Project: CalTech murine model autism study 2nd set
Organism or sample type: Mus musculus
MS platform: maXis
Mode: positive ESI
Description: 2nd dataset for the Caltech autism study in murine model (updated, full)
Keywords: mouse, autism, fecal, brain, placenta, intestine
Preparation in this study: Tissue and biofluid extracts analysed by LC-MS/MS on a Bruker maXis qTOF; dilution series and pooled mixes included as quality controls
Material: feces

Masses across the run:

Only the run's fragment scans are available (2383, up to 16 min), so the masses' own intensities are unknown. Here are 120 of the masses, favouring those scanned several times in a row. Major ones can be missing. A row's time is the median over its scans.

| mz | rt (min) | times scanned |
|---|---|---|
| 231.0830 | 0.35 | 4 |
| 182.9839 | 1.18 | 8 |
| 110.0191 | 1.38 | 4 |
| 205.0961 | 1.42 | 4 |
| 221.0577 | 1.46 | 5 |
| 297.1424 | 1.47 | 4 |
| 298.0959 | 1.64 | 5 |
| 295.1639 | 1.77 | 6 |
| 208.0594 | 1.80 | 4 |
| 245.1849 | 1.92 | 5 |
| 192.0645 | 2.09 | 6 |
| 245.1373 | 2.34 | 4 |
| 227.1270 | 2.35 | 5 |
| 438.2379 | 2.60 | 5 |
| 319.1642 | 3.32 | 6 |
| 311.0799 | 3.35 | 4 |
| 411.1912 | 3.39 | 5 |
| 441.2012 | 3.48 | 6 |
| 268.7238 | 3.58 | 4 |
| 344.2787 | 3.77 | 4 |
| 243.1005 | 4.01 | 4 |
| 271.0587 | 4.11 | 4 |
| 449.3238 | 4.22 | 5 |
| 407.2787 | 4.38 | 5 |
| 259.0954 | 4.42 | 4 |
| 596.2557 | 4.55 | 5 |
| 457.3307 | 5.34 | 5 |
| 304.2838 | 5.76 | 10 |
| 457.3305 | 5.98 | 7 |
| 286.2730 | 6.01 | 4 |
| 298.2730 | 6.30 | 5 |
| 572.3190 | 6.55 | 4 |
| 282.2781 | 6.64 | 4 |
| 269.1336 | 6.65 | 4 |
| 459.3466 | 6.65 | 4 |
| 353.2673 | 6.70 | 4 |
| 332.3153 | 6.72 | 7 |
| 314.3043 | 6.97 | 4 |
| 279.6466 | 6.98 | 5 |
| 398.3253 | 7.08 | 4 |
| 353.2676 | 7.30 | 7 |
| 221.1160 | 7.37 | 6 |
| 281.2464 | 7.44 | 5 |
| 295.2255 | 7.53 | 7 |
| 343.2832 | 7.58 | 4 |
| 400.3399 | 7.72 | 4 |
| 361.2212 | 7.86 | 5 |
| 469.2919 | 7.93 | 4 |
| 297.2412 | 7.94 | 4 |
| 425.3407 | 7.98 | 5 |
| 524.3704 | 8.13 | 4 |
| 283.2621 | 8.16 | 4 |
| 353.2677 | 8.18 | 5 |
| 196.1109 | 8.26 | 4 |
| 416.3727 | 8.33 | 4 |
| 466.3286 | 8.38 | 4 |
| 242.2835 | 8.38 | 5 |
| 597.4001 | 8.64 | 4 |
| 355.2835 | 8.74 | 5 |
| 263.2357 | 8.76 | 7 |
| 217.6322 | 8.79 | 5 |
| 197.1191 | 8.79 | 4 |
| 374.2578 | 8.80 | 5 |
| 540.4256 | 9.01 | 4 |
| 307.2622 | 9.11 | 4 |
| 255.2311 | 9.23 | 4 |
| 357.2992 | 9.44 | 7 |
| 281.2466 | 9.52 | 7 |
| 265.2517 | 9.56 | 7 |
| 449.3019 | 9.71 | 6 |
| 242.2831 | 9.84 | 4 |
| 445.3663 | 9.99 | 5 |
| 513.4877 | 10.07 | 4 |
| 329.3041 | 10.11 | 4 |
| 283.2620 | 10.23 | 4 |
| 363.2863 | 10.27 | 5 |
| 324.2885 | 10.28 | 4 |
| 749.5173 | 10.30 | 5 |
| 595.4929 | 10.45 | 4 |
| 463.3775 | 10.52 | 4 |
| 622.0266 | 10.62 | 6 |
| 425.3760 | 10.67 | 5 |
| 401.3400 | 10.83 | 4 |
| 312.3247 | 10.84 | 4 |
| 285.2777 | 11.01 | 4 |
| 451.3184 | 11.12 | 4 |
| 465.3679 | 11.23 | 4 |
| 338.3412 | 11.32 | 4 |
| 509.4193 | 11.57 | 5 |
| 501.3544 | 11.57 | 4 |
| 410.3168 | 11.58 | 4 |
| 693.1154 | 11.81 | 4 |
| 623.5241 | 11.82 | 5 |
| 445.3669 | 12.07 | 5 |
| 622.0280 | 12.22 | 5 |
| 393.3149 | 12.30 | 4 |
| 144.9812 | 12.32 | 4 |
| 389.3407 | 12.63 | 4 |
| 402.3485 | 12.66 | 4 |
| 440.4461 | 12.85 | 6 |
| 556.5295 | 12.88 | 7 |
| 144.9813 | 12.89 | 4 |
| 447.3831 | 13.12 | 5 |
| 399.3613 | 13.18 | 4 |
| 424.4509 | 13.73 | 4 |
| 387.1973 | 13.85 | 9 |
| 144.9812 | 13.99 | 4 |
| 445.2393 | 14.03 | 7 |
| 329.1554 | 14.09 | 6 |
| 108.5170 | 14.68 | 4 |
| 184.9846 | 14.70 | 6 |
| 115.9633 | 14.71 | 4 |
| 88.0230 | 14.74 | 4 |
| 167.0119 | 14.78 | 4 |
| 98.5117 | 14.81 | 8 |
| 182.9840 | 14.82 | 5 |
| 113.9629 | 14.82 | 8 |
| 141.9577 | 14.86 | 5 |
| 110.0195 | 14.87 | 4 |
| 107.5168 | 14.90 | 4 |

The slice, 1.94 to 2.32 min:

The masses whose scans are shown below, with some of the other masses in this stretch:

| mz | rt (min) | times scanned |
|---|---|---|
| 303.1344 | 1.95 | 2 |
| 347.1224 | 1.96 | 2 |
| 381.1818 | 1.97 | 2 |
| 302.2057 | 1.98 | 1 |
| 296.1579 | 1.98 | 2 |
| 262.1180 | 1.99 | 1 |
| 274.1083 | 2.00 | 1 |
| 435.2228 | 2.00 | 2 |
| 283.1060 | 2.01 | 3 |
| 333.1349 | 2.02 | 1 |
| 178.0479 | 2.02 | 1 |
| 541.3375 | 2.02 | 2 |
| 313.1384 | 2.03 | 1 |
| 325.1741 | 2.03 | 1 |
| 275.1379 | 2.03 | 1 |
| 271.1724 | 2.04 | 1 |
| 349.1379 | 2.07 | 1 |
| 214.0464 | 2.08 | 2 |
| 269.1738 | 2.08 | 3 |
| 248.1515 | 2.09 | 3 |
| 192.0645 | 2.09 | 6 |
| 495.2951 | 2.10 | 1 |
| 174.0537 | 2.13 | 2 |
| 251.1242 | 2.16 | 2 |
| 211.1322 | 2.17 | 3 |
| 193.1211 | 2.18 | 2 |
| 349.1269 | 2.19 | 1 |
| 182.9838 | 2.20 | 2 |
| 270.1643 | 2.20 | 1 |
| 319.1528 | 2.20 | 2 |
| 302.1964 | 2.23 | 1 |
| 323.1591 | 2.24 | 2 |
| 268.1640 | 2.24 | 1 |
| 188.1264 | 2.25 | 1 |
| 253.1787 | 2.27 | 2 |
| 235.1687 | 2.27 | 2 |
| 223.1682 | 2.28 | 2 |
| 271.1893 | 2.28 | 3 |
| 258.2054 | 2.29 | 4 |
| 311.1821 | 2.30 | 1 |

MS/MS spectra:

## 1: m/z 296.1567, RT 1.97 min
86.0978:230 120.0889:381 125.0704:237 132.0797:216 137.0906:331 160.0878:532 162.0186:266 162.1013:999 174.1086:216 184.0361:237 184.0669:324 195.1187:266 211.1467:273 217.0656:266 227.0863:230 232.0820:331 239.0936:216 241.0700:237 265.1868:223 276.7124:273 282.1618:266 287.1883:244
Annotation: Unknown.

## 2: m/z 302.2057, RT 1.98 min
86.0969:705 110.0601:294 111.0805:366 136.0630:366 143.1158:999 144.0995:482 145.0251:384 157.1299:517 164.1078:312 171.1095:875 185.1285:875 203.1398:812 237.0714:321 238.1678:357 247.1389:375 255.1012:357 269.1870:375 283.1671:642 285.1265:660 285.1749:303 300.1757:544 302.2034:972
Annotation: By mass alone: 111.0805 C7H11O+, 110.0601 C6H8NO+, 86.0969 C5H12N+. Often a marker: 86.0969 (leucine or isoleucine immonium); isomers are possible.

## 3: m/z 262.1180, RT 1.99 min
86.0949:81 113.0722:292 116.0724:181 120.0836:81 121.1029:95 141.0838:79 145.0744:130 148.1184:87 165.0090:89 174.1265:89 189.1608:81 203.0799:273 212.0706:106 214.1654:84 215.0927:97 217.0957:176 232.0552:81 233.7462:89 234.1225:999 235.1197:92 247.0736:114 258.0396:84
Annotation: Tentatively Imazapyr, CC(C)C1(C)NC(c2ncccc2C(=O)O)=NC1=O (C13H15N3O3, [M+H]+). Confidence 0.57. Likely class: Carboxylic acids and derivatives.
Fragment ions: m/z 234.1225 C12H16N3O2+ (loss of CO); m/z 217.0957 C12H13N2O2+ (loss of CH3NO); m/z 203.0799 C11H11N2O2+ (loss of C2H5NO); m/z 174.1265 C12H16N+ (loss of CN2O3); m/z 145.0744 C9H9N2+
Structure candidates for C13H15N3O3 [M+H]+, most likely first: Imazapyr, CC(C)C1(C)NC(c2ncccc2C(=O)O)=NC1=O: 0.57; 5-isopropyl-5-methyl-2-(2-nitrophenyl)-1H-imidazol-4-one, CC(C)C1(C)NC(c2ccccc2[N+](=O)[O-])=NC1=O: 0.03; other: 0.40

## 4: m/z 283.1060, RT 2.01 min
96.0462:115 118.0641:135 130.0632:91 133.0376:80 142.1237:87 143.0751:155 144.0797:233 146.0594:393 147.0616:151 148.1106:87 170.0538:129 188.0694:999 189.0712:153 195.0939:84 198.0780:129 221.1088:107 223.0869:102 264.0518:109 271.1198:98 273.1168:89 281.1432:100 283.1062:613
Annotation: Tentative composition C16H15N2O3+. Confidence 0.58.
Fragment ions: m/z 283.1062 C16H15N2O3+ precursor; m/z 223.0869 C14H11N2O+ (loss of C2H4O2); m/z 198.0780 C12H10N2O+•; m/z 188.0694 C11H10NO2+ (loss of C5H5NO); m/z 146.0594 C9H8NO+; m/z 144.0797 C10H10N+; m/z 118.0641 C8H8N+

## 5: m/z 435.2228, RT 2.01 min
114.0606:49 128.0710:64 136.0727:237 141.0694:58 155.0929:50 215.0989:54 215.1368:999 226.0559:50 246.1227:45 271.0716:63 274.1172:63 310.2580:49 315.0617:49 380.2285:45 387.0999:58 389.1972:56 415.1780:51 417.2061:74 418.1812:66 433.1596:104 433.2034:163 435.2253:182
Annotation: Ion C21H31N4O6+, likely [M+H]+ of C21H30N4O6; structure open. A better scan would help confirm this. Confidence 0.71.
Fragment ions: m/z 435.2253 C21H31N4O6+ precursor; m/z 274.1172 C14H16N3O3+; m/z 246.1227 C13H16N3O2+; m/z 215.1368 C10H19N2O3+; m/z 215.0989 C4H15N4O6+; m/z 141.0694 C11H9+; m/z 128.0710 C6H10NO2+
Structure candidates for C21H30N4O6 [M+H]+, most likely first: CC(C)C(NC(=O)C1CCCN1C(=O)C(Cc1ccc(O)cc1)NC(=O)CN)C(=O)O (in silico): 0.07; CC(C)C(NC(=O)C1CCCN1C(=O)CNC(=O)C(N)Cc1ccc(O)cc1)C(=O)O (in silico): 0.03; other: 0.90

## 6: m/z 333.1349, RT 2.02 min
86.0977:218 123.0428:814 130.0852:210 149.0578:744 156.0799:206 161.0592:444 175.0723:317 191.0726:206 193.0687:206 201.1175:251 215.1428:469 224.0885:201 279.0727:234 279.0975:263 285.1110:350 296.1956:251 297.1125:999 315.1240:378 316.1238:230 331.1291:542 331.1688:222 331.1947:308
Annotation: Losses from the precursor: H2O to 315.1240, 2 H2O to 297.1125. By mass alone: 156.0799 C11H10N+.

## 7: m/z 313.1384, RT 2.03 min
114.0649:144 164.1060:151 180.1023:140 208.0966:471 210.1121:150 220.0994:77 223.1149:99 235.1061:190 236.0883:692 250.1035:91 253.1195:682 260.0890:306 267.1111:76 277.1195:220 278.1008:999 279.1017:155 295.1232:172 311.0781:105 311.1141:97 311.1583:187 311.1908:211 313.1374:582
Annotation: Tentative composition C14H21N2O6+. A better scan would help confirm this.

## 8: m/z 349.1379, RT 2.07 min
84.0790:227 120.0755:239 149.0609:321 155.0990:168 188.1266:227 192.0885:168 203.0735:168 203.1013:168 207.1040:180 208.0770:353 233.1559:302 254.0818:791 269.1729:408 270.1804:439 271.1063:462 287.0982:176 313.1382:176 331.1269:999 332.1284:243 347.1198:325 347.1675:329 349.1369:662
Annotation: Losses from the precursor: H2O to 331.1269.

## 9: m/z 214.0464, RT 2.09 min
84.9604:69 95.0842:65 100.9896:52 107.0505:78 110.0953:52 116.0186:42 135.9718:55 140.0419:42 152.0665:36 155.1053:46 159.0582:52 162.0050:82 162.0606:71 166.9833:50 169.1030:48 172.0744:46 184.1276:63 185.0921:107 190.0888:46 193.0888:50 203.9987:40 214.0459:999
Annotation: The ion is C10H9NNaO3+. Another ion of the same compound would help confirm this.

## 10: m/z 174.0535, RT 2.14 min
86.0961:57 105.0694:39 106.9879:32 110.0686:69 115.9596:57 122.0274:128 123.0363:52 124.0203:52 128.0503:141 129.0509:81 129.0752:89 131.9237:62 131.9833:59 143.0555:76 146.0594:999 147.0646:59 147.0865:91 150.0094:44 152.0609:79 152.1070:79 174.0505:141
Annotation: The ion is C10H8NO2+. A better scan would help confirm this. Confidence 0.95.
Fragment ions: m/z 146.0594 C9H8NO+ (loss of CO)
Structure candidates, most likely first: (2-oxo-2,3-dihydro-1H-indol-3-yl)acetic acid, O=C(O)CC1C(O)=Nc2ccccc21 as [M+H-H2O]+: 0.23; N-Phenylmaleimide, O=C1C=CC(=O)N1c1ccccc1 as [M+H]+: 0.04; other: 0.73

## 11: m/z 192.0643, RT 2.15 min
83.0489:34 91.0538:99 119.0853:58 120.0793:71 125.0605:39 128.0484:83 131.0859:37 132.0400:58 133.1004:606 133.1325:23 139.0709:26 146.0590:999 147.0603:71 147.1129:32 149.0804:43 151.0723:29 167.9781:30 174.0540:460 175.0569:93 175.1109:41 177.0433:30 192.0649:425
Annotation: [M+H]+ of C10H9NO3, probably (2-oxo-2,3-dihydro-1H-indol-3-yl)acetic acid, O=C(O)CC1C(O)=Nc2ccccc21. Confidence 0.73. Likely class: Indoles and derivatives. A better scan would help confirm this.
Fragment ions: m/z 192.0649 C10H10NO3+ precursor; m/z 174.0540 C10H8NO2+ (loss of H2O); m/z 146.0590 C9H8NO+ (loss of CH2O2); m/z 128.0484 C9H6N+ (loss of CH2O2 + H2O); m/z 120.0793 C8H10N+ (loss of C2O3); m/z 91.0538 C7H7+ benzyl/tropylium
Structure candidates for C10H9NO3 [M+H]+, most likely first: (2-oxo-2,3-dihydro-1H-indol-3-yl)acetic acid, O=C(O)CC1C(O)=Nc2ccccc21: 0.73; 4-hydroxy-1,2-dihydroquinoline-2-carboxylic acid, O=C(O)C1C=C(O)c2ccccc2N1: 0.03; other: 0.24

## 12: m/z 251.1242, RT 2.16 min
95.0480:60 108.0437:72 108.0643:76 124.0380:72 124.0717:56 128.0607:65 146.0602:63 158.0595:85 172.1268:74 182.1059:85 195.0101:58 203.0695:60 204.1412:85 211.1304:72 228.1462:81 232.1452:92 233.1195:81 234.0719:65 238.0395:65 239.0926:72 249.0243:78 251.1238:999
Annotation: Tentative composition C12H20NaO4+. Another ion of the same compound would help confirm this.

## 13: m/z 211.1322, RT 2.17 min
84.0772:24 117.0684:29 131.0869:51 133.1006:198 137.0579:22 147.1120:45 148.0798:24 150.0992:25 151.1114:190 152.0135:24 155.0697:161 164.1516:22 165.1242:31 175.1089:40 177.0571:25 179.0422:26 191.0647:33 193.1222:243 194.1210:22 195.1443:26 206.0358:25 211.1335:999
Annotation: Losses from the precursor: H2O to 193.1222, C4H8 to 155.0697, C2H4O2 to 151.1114. Formula candidates: C12H19O3+ 0.92. If right, neutral C12H18O3, [M+H]+. Assuming C12H19O3+: peaks explained: 193.1222 C12H17O2+, 155.0697 C8H11O3+, 151.1114 C10H15O+, 133.1006 C10H13+, 117.0684 C9H9+. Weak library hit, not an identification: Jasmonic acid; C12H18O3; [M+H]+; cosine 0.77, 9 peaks.

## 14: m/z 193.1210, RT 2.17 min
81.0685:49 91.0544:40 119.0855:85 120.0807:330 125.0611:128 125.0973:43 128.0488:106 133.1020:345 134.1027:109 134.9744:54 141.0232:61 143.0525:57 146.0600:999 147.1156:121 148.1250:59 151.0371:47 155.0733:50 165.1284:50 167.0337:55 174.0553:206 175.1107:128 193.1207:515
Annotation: Losses from the precursor: H2O to 175.1107, CH2O2 to 147.1156. By mass alone: 147.1156 C11H15+, 120.0807 C8H10N+, 119.0855 C9H11+. Often a marker: 120.0807 (phenylalanine immonium); isomers are possible.

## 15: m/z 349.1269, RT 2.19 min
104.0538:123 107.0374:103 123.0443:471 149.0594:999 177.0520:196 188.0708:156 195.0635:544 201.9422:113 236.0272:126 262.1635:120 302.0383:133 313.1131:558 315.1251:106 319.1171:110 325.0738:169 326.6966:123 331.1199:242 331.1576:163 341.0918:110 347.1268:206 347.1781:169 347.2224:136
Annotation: Tentative composition C18H21O7+.

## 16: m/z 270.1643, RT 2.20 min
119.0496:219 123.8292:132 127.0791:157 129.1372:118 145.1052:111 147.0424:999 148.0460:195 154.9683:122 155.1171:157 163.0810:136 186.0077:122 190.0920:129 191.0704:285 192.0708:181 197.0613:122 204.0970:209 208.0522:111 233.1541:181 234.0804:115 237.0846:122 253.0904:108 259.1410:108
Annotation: No annotation.

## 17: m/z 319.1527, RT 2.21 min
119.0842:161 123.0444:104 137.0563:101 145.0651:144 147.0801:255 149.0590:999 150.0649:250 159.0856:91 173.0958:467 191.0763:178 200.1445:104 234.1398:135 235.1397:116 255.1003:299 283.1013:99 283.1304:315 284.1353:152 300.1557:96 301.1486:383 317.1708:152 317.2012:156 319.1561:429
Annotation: Ion C18H23O5+, likely [M+H]+ of C18H22O5; structure open. Confidence 0.79.
Fragment ions: m/z 319.1561 C18H23O5+ precursor; m/z 283.1304 C18H19O3+ (loss of 2 H2O); m/z 255.1003 C16H15O3+; m/z 173.0958 C12H13O+; m/z 149.0590 C9H9O2+; m/z 147.0801 C10H11O+; m/z 123.0444 C7H7O2+; m/z 119.0842 C9H11+
Structure candidates for C18H22O5 [M+H]+, most likely first: Laurycolactone A, CC1=CC(=O)C2(C)C1CC(=O)C1(C)C3C(=O)OC(C3C)C(O)C21: 0.05; 6-Hydroxyenterodiol, OCC(Cc1cccc(O)c1)C(CO)Cc1cc(O)ccc1O: 0.04; 4-Hydroxyenterodiol, OCC(Cc1cccc(O)c1)C(CO)Cc1ccc(O)c(O)c1: 0.04; other: 0.87

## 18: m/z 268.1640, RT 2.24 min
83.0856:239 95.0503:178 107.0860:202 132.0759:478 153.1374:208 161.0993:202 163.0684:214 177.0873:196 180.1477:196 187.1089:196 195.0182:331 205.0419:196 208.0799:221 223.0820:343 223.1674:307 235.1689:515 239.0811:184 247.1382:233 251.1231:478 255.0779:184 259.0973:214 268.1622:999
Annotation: By mass alone: 153.1374 C9H17N2+, 83.0856 C6H11+.

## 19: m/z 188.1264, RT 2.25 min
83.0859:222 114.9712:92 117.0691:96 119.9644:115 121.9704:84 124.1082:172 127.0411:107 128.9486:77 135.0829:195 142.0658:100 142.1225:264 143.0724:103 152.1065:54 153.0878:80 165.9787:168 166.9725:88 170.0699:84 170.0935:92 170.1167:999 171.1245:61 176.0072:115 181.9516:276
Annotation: Ion C9H18NO3+, likely [M+H]+ of C9H17NO3; structure open. A better scan would help confirm this. Confidence 0.89.
Fragment ions: m/z 170.1167 C9H16NO2+ (loss of H2O); m/z 152.1065 C9H14NO+ (loss of 2 H2O); m/z 142.1225 C8H16NO+ (loss of CH2O2); m/z 117.0691 C9H9+; m/z 83.0859 C6H11+
Structure candidates for C9H17NO3 [M+H]+, most likely first: 9-amino-9-oxononanoic acid, NC(=O)CCCCCCCC(=O)O: 0.28; 3-(2-amino-2-oxoethyl)-5-methylhexanoic acid, CC(C)CC(CC(N)=O)CC(=O)O: 0.05; other: 0.67

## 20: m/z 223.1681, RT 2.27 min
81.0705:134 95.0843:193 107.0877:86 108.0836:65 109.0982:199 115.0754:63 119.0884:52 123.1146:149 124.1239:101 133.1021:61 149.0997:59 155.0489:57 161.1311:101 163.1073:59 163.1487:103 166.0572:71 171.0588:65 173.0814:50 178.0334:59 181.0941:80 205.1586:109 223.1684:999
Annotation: The ion is C14H23O2+.

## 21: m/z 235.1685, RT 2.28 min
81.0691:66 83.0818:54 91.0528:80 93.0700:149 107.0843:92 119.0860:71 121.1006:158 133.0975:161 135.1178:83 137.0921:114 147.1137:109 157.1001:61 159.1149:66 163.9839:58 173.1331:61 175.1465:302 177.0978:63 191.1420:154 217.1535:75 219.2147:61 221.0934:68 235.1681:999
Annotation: The ion is C15H23O2+.

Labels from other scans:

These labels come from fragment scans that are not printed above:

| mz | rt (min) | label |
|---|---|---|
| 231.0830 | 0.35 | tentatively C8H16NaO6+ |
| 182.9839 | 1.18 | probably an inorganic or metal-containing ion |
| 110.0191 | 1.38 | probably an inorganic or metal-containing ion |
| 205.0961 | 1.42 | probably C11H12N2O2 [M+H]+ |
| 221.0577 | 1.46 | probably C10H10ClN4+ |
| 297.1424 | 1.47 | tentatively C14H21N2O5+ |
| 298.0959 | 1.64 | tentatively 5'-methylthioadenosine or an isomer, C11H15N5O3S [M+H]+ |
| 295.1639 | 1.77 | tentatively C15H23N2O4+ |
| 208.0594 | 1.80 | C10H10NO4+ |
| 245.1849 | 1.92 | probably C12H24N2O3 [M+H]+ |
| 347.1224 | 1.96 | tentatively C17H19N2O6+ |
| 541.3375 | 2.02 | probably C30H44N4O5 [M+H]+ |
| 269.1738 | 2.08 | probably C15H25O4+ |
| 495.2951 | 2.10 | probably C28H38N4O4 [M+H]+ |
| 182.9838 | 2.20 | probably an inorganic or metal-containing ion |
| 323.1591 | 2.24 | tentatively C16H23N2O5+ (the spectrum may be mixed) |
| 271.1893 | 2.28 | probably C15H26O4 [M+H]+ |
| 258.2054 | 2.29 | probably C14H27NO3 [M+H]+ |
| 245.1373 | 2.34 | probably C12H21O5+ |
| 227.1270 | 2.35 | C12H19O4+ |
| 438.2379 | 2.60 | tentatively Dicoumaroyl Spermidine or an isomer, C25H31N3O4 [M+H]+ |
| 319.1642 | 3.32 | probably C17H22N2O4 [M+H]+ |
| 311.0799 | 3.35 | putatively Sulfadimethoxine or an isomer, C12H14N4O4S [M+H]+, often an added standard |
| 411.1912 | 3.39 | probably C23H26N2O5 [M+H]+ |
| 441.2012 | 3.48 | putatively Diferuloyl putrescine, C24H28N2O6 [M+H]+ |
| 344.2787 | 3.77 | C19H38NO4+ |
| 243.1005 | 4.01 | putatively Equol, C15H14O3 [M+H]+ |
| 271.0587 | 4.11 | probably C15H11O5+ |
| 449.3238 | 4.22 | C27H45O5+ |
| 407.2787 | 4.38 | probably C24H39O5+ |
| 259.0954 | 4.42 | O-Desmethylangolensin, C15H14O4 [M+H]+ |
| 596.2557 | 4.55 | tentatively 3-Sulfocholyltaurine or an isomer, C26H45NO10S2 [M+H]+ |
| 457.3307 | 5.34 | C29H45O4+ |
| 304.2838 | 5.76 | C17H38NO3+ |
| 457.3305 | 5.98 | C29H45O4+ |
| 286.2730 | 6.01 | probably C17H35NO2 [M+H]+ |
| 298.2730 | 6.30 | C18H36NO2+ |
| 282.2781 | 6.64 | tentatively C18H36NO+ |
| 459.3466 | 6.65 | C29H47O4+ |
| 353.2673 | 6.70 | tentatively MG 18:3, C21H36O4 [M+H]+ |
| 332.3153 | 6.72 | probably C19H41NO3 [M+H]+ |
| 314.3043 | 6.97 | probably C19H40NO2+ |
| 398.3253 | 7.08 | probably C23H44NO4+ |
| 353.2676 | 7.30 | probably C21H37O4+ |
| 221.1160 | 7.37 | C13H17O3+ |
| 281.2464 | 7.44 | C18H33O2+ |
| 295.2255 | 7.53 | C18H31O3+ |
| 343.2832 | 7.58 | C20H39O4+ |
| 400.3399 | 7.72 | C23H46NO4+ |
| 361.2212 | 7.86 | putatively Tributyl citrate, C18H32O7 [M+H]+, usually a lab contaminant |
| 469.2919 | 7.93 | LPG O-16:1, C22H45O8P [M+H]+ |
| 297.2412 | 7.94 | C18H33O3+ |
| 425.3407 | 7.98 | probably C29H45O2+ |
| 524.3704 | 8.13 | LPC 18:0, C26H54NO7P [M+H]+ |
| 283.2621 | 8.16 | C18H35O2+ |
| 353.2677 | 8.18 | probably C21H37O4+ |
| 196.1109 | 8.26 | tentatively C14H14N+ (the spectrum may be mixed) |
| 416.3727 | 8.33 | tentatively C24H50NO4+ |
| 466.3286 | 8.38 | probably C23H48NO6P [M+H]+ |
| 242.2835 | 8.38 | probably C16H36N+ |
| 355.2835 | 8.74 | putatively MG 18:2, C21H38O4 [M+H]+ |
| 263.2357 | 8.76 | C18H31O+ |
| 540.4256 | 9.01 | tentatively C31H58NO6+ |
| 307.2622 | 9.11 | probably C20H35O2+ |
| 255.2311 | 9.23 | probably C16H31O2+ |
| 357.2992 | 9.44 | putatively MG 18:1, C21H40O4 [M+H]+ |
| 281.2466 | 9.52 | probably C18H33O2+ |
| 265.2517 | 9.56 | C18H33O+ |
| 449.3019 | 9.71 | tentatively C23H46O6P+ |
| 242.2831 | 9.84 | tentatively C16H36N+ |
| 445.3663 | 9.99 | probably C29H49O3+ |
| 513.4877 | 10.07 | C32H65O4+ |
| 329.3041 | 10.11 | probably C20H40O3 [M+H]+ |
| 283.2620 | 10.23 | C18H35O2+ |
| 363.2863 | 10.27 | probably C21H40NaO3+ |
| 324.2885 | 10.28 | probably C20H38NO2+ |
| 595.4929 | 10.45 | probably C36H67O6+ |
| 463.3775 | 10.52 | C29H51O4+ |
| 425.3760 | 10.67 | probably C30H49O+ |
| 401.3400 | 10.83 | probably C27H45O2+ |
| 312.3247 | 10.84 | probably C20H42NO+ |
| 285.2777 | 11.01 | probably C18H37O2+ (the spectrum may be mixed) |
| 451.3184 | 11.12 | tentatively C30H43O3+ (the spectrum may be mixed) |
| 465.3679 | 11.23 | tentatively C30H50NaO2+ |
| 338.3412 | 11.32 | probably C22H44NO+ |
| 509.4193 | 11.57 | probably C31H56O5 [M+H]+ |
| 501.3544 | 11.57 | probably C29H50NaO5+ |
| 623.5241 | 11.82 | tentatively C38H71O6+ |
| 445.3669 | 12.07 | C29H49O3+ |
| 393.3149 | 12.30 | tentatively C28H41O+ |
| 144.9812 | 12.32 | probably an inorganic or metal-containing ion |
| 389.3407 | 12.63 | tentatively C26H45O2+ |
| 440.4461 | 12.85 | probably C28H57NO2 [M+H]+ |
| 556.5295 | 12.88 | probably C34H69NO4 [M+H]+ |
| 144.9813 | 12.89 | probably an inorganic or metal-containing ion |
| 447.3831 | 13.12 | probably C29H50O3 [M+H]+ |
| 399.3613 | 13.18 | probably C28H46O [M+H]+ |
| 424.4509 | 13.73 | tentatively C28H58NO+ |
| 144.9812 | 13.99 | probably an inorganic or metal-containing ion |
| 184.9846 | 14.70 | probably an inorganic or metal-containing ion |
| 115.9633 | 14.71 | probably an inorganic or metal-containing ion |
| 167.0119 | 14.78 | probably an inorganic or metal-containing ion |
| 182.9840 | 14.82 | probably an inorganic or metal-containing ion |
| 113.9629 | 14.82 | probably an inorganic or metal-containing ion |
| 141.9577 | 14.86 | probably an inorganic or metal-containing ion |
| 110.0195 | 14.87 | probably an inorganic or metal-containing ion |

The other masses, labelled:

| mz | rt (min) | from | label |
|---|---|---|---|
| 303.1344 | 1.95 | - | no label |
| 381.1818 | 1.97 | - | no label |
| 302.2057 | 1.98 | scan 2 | no label |
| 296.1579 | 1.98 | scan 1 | no label |
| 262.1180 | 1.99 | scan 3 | tentatively Imazapyr, C13H15N3O3 [M+H]+ |
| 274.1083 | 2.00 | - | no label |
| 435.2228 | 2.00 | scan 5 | probably C21H30N4O6 [M+H]+ |
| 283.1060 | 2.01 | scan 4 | tentatively C16H15N2O3+ |
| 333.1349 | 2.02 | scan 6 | no label |
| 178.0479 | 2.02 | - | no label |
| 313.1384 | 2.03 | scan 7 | tentatively C14H21N2O6+ |
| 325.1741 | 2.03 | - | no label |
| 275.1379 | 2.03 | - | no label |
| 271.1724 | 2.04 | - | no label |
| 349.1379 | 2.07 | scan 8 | no label |
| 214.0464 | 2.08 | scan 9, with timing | probably [M+Na]+ of the molecule that gives 192.0645 (likely (2-oxo-2,3-dihydro-1H-indol-3-yl)acetic acid) |
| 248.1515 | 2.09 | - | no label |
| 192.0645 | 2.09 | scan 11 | likely (2-oxo-2,3-dihydro-1H-indol-3-yl)acetic acid, C10H9NO3 [M+H]+ |
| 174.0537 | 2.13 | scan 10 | probably C10H8NO2+ |
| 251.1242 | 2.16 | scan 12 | tentatively C12H20NaO4+ |
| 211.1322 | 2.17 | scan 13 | no label |
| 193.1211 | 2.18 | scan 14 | no label |
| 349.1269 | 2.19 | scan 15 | tentatively C18H21O7+ |
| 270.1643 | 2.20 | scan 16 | no label |
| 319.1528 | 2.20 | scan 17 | probably C18H22O5 [M+H]+ |
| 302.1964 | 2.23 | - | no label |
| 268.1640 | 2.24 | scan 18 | no label |
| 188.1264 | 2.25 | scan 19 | probably C9H17NO3 [M+H]+ |
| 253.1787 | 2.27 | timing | probably [M+H-H2O]+ of the molecule that gives 271.1893 (C15H26O4) |
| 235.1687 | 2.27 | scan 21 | probably C15H23O2+ |
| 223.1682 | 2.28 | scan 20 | probably C14H23O2+ |
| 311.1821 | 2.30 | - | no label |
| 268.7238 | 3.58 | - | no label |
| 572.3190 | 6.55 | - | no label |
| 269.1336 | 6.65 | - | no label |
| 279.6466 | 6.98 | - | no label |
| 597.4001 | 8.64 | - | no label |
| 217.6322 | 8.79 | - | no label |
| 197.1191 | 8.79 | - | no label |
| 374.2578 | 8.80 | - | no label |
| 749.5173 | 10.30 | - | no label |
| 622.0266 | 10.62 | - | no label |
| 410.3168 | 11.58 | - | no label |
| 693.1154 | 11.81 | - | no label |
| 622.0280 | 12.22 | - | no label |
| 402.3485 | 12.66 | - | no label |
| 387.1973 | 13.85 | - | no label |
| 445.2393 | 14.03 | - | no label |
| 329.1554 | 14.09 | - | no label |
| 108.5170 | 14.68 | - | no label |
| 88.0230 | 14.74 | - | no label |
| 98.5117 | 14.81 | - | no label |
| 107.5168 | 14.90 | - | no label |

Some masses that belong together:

- At 2.09 min, 2 masses probably come from one molecule, likely (2-oxo-2,3-dihydro-1H-indol-3-yl)acetic acid (C10H9NO3): 192.0645 [M+H]+ and 214.0464 [M+Na]+.
- At 2.28 min, 2 masses probably come from one molecule, C15H26O4: 271.1893 [M+H]+ and 253.1787 [M+H-H2O]+.